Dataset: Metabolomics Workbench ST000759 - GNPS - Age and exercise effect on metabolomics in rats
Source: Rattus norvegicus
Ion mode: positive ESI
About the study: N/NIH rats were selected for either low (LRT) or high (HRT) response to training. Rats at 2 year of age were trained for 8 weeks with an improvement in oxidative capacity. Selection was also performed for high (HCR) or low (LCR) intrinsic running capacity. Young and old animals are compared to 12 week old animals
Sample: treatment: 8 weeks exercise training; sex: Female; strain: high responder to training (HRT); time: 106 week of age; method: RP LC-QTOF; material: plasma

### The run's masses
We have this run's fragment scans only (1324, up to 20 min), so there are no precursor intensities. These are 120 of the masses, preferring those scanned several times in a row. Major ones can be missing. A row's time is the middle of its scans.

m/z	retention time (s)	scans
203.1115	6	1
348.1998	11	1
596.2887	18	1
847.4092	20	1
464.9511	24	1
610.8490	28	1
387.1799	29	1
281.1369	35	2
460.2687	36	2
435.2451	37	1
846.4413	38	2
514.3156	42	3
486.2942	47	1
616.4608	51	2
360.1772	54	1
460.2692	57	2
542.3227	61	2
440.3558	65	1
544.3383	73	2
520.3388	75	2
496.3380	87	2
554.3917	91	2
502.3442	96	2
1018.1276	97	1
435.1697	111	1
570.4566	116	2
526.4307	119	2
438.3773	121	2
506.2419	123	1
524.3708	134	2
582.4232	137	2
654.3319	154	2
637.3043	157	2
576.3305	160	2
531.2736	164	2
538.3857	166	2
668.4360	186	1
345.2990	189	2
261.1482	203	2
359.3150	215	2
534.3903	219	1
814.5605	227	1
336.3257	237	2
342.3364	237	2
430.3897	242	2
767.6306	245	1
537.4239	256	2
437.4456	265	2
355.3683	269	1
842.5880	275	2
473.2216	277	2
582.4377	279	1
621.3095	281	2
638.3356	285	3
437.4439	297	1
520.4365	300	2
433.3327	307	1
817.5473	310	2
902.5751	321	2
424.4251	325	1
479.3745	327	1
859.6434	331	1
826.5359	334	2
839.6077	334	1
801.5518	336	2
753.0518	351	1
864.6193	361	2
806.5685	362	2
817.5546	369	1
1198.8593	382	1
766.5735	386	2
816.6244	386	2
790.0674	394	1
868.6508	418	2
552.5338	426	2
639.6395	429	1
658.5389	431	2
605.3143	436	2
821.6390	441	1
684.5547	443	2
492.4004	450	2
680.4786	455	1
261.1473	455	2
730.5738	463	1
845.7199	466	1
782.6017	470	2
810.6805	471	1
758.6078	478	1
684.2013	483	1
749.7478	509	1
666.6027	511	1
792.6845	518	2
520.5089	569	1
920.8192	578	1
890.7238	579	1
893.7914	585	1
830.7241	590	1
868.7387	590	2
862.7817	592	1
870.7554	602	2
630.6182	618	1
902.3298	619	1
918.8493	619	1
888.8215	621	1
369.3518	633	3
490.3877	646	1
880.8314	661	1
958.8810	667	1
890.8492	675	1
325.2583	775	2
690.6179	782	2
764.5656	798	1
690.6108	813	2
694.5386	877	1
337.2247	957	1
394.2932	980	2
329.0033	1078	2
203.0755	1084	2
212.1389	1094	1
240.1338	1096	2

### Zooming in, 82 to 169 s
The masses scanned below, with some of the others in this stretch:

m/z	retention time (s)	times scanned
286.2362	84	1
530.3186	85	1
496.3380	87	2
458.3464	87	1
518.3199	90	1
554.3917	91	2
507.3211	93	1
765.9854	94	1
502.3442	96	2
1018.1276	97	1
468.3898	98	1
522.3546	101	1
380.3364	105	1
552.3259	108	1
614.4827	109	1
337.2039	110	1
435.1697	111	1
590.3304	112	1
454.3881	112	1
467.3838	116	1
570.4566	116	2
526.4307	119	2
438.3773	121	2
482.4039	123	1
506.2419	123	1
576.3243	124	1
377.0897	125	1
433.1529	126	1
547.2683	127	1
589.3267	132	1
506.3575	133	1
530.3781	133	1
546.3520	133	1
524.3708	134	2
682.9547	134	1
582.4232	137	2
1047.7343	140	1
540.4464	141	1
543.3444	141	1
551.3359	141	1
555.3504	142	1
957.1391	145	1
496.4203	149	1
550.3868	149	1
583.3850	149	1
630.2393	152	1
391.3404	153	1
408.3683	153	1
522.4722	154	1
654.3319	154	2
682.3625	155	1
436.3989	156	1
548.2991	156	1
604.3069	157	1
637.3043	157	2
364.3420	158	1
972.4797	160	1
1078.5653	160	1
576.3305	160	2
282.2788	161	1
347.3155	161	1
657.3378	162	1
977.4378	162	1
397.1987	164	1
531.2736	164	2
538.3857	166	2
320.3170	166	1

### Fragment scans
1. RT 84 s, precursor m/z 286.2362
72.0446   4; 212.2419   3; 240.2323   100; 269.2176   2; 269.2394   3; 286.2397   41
Likely formula C16H31NO3 ([M+H]+, ion C16H32NO3+).
Ranked candidates for C16H31NO3 [M+H]+: CCCCCCCCCCCN1CC(O)CC1C(=O)O: 0.42; 5-oxo-5-(undecylamino)pentanoic acid, CCCCCCCCCCCNC(=O)CCCC(=O)O: 0.05; 14-(dimethylamino)-14-oxotetradecanoic acid, CN(C)C(=O)CCCCCCCCCCCCC(=O)O: 0.05; none of these: 0.48

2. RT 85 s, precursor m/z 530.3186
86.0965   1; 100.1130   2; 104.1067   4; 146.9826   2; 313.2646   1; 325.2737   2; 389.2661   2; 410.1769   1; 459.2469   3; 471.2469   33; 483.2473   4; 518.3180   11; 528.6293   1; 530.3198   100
Fragment formulas: 471.2469 C22H41NaO7P+, 104.1067 C5H14NO+. Best ion formula, uncertain: C25H50NNaO7P+. Class: Glycerophospholipids.

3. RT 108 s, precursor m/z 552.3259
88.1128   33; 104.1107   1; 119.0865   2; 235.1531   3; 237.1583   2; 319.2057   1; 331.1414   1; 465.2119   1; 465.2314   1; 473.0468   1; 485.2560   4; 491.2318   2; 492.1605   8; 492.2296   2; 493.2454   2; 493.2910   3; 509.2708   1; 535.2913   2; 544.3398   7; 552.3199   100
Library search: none. No confident formula. Low-mass fragments fit 119.0865 C9H11+, 88.1128 C5H14N+.

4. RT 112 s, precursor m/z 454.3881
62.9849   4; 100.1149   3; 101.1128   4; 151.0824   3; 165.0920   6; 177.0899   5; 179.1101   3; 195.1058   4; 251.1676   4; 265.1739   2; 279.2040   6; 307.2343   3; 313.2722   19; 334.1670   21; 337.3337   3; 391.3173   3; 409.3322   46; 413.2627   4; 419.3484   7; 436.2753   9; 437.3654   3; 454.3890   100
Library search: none. No confident formula. Mass differences fit C2H7N to 409.3322. Low-mass fragments fit 165.0920 C10H13O2+.

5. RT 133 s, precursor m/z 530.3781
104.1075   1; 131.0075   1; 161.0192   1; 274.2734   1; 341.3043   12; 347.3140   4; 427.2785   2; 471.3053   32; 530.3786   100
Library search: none. Candidate ion formulas, none certain: C27H52N3O7+ 0.09. Mass differences fit C3H9N to 471.3053.

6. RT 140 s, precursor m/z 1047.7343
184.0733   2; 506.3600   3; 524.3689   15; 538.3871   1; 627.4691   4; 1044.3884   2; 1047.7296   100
Composition C52H109N2O14P2+; not identified further.

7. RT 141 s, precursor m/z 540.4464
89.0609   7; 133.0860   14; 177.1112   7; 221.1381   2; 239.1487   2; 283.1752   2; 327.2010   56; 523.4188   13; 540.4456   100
Peaks explained: 523.4188 C28H59O8+, 327.2010 C14H31O8+, 283.1752 C12H27O7+. Likely formula C28H58O8 ([M+NH4]+, ion C28H62NO8+).
Ranked candidates for C28H58O8 [M+NH4]+: CCCCCCCCCCCCCCOCCOCCOCCOCCOCCOCCOCCO: 0.26; CCCCCCCCCCCCC(C)OCCOCCOCCOCCOCCOCCOCCO (in silico): 0.06; none of these: 0.68

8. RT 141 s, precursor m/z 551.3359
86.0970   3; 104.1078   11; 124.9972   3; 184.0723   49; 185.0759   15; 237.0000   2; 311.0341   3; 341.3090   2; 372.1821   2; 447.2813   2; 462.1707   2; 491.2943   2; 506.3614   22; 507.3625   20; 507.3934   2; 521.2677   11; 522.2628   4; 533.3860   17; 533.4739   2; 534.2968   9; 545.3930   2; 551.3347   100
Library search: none. No confident formula. Low-mass fragments fit 104.1078 C5H14NO+, 86.0970 C5H12N+. Commonly read as 104.1078 (choline), though other structures fit.

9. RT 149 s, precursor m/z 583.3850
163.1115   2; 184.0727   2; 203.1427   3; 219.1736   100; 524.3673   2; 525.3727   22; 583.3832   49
Best ion formula, uncertain: C33H51N4O5+.
Ranked candidates for C33H47N3O5 [M+NH4]+: CC(C)(C)c1cc(Cn2c(=O)[nH]c(=O)n(Cc3cc(C(C)(C)C)c(O)c(C(C)(C)C)c3)c2=O)cc(C(C)(C)C)c1O: 0.46; none of these: 0.54

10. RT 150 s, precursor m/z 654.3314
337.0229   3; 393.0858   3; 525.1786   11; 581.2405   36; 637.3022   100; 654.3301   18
Assigned ions: 637.3022 C33H51O8P2+, 581.2405 C29H43O8P2+. Tentatively CC(C)(C)c1ccc(OP2(=O)OCC3(CO2)COP(=O)(Oc2ccc(C(C)(C)C)cc2C(C)(C)C)OC3)c(C(C)(C)C)c1 (C33H50O8P2, [M+NH4]+).
Ranked candidates for C33H50O8P2 [M+NH4]+: CC(C)(C)c1ccc(OP2(=O)OCC3(CO2)COP(=O)(Oc2ccc(C(C)(C)C)cc2C(C)(C)C)OC3)c(C(C)(C)C)c1: 0.63; none of these: 0.37

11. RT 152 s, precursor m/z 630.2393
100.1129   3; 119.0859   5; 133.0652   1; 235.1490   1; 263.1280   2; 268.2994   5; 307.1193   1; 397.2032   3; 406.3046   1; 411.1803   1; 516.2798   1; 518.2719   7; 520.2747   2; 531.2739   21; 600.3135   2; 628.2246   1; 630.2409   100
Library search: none. No confident formula. Low-mass fragments fit 119.0859 C9H11+, 100.1129 C6H14N+.

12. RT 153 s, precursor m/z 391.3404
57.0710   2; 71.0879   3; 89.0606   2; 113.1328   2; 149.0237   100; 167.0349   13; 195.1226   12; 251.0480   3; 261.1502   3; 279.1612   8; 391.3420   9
Composition C22H47O5+; not identified further. Another ion of the same compound would help confirm this.

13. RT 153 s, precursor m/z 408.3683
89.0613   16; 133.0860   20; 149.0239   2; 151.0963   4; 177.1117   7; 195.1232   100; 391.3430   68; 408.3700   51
Assigned product ions: 391.3430 C22H47O5+, 195.1232 C8H19O5+. [M+NH4]+ of C22H46O5; a weak lead is 2-[2-[2-(2-tetradecoxyethoxy)ethoxy]ethoxy]ethanol, CCCCCCCCCCCCCCOCCOCCOCCOCCO or something close to it. Class: Organooxygen compounds.

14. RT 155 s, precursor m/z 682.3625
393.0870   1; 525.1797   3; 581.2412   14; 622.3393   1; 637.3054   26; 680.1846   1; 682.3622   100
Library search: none. Candidate ion formulas, none certain: C31H56NO15+ 0.35. Mass differences fit C2H7N to 637.3054.

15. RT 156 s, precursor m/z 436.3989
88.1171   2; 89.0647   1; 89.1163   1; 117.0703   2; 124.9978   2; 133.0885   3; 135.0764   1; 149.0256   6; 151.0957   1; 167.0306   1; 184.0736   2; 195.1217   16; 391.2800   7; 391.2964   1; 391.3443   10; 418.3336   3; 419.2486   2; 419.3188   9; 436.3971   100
Fragments: 391.3443 C22H47O5+, 195.1217 C8H19O5+. Best ion formula, uncertain: C24H54NO5+.

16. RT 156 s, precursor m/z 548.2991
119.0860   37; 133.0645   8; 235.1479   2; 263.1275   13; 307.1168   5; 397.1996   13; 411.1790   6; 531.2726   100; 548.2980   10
Peaks explained: 531.2726 C33H39O6+, 397.1996 C24H29O5+, 263.1275 C15H19O4+, 119.0860 C9H11+. Likely formula C33H38O6 ([M+NH4]+, ion C33H42NO6+).

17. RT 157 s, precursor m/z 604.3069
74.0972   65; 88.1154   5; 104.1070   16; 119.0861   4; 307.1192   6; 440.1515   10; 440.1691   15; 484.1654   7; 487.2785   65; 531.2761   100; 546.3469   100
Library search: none. No confident formula. Low-mass fragments fit 104.1070 C5H14NO+, 74.0972 C4H12N+. Commonly read as 104.1070 (choline), though other structures fit.

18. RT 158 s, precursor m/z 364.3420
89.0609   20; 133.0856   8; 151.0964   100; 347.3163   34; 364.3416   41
Assigned product ions: 347.3163 C20H43O4+, 151.0964 C6H15O4+. [M+NH4]+ of C20H42O4; probably 2-[2-(2-tetradecoxyethoxy)ethoxy]ethanol, CCCCCCCCCCCCCCOCCOCCOCCO or a near isomer. Class: Organooxygen compounds.

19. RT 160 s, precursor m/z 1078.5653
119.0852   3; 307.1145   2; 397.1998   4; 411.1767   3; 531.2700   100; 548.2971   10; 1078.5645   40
Comes out with scan 16, and the two masses fit one molecule, C33H38O6, as [M+NH4]+ there and [2M+NH4]+ here. The ion is then C66H80NO12+.

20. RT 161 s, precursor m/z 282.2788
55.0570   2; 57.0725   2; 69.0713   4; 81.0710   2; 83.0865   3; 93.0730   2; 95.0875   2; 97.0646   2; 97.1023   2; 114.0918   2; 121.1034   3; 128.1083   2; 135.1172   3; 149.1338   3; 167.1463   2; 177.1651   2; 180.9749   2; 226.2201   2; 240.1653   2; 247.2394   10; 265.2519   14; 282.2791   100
Composition C18H36NO+; not identified further. This scan alone may not settle the call.

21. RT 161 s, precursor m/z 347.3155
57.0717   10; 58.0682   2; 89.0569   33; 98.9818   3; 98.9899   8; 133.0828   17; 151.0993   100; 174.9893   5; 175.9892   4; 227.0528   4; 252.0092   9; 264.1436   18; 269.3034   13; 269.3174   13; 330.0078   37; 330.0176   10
Elutes with scan 18, and together they fit one molecule, C20H42O4, as [M+NH4]+ there and [M+H]+ here. So this ion is probably C20H43O4+.

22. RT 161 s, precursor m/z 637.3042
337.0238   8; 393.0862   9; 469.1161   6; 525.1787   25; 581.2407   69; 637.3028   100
Appears at about the same time as scan 10, and the two masses fit one molecule, C33H50O8P2, as [M+NH4]+ there and [M+H]+ here. The ion is then C33H51O8P2+.

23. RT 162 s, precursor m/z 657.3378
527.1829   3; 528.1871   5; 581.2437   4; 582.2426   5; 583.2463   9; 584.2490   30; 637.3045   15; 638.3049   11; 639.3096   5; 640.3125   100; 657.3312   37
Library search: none. No confident formula. Mass differences fit NH3 to 640.3125.

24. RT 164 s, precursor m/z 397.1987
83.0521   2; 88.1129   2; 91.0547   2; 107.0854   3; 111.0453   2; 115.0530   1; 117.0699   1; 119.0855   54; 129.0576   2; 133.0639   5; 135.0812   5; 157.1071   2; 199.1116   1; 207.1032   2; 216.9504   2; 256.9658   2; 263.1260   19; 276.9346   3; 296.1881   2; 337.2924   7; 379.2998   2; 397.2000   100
Fragment formulas: 263.1260 C15H19O4+, 135.0812 C9H11O+, 133.0639 C9H9O+, 119.0855 C9H11+. Composition C24H29O5+; not identified further.
Ranked candidates for C24H30O6 [M+H-H2O]+: Dimethyldibenzylidene sorbitol, Cc1ccc(C2OC3COC(c4ccc(C)c(C)c4)OC3C(C(O)CO)O2)cc1C: 0.21; Cc1ccc(C)c(C2OC3COC(c4cc(C)ccc4C)OC3C(C(O)CO)O2)c1: 0.04; none of these: 0.75

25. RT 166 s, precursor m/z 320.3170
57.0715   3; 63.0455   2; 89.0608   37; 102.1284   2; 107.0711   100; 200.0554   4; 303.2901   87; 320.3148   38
[M+NH4]+ of C18H38O3; a weak lead is 2-(2-tetradecoxyethoxy)ethanol, CCCCCCCCCCCCCCOCCOCCO or something close to it.

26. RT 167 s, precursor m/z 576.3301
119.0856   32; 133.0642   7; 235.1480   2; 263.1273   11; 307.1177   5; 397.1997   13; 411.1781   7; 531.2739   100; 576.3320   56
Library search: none. Candidate ion formulas, none certain: C28H51NO9P+ 0.33; C35H46NO6+ 0.13. Mass differences fit C2H7N to 531.2739. Low-mass fragments fit 119.0856 C9H11+.

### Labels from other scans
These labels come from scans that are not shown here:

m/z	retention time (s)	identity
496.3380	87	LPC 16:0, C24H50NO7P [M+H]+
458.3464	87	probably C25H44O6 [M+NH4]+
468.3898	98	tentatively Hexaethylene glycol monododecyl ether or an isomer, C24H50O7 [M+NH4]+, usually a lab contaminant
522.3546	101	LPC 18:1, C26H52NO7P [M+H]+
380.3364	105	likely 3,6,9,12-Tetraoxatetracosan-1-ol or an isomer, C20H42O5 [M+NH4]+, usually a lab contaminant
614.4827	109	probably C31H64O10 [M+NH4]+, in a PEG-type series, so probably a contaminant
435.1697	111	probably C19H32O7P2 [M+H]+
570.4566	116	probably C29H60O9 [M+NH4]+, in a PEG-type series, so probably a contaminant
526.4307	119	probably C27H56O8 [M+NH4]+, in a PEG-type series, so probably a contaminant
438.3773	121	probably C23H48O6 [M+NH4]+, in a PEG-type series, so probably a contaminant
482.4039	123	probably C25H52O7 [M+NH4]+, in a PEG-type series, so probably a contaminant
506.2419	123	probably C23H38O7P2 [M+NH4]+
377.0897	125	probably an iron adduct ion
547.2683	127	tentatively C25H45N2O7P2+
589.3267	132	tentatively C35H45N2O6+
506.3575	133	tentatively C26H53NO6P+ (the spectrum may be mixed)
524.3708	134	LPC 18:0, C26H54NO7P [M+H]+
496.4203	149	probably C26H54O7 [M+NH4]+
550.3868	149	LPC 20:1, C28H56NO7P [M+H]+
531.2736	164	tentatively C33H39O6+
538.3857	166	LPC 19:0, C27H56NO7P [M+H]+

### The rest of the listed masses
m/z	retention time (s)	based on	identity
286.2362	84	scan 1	probably C16H31NO3 [M+H]+
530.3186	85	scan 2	tentatively C25H50NNaO7P+
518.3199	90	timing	probably [M+Na]+ of the molecule that gives 496.3380 (LPC 16:0)
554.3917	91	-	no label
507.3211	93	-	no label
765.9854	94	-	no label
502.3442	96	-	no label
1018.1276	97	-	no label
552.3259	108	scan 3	no label
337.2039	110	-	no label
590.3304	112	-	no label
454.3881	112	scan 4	no label
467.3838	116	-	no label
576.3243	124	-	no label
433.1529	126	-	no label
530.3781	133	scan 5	no label
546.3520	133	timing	probably [M+Na]+ of the molecule that gives 524.3708 (LPC 18:0)
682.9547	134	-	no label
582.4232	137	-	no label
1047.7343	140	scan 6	probably C52H109N2O14P2+
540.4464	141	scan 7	probably C28H58O8 [M+NH4]+
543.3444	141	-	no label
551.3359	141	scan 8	no label
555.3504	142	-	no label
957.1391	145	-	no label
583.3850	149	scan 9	tentatively C33H51N4O5+
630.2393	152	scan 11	no label
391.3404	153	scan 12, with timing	probably [M+H]+ of the molecule that gives 408.3683 (C22H46O5), usually a lab contaminant
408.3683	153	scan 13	tentatively 2-[2-[2-(2-tetradecoxyethoxy)ethoxy]ethoxy]ethanol or an isomer, C22H46O5 [M+NH4]+, usually a lab contaminant
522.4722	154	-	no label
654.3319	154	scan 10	tentatively CC(C)(C)c1ccc(OP2(=O)OCC3(CO2)COP(=O)(Oc2ccc(C(C)(C)C)cc2C(C)(C)C)OC3)c(C(C)(C)C)c1, C33H50O8P2 [M+NH4]+, usually a lab contaminant
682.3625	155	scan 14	no label
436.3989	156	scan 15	tentatively C24H54NO5+
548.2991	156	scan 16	probably C33H38O6 [M+NH4]+
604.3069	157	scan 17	no label
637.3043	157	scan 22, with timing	probably [M+H]+ of the molecule that gives 654.3319 (C33H50O8P2), usually a lab contaminant
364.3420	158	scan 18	likely 2-[2-(2-tetradecoxyethoxy)ethoxy]ethanol or an isomer, C20H42O4 [M+NH4]+, usually a lab contaminant
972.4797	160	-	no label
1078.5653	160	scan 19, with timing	probably [2M+NH4]+ of the molecule that gives 548.2991 (C33H38O6)
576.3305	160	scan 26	no label
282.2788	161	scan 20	probably C18H36NO+
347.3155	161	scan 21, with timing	probably [M+H]+ of the molecule that gives 364.3420 (likely 2-[2-(2-tetradecoxyethoxy)ethoxy]ethanol or an isomer), usually a lab contaminant
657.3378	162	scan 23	no label
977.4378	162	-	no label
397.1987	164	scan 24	C24H29O5+
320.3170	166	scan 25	tentatively 2-(2-tetradecoxyethoxy)ethanol or an isomer, C18H38O3 [M+NH4]+, usually a lab contaminant

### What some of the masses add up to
- At 87 s, 2 masses probably come from one molecule, LPC 16:0 (C24H50NO7P): 496.3380 [M+H]+ and 518.3199 [M+Na]+.
- At 134 s, 2 masses probably come from one molecule, LPC 18:0 (C26H54NO7P): 524.3708 [M+H]+ and 546.3520 [M+Na]+.
- At 153 s, 2 masses probably come from one molecule, tentatively 2-[2-[2-(2-tetradecoxyethoxy)ethoxy]ethoxy]ethanol or an isomer (C22H46O5), usually a lab contaminant: 408.3683 [M+NH4]+ and 391.3404 [M+H]+.
- At 154 s, 2 masses probably come from one molecule, tentatively CC(C)(C)c1ccc(OP2(=O)OCC3(CO2)COP(=O)(Oc2ccc(C(C)(C)C)cc2C(C)(C)C)OC3)c(C(C)(C)C)c1 (C33H50O8P2), usually a lab contaminant: 654.3319 [M+NH4]+ and 637.3043 [M+H]+.
- At 156 s, 2 masses probably come from one molecule, C33H38O6: 548.2991 [M+NH4]+ and 1078.5653 [2M+NH4]+.
- At 158 s, 2 masses probably come from one molecule, likely 2-[2-(2-tetradecoxyethoxy)ethoxy]ethanol or an isomer (C20H42O4), usually a lab contaminant: 364.3420 [M+NH4]+ and 347.3155 [M+H]+.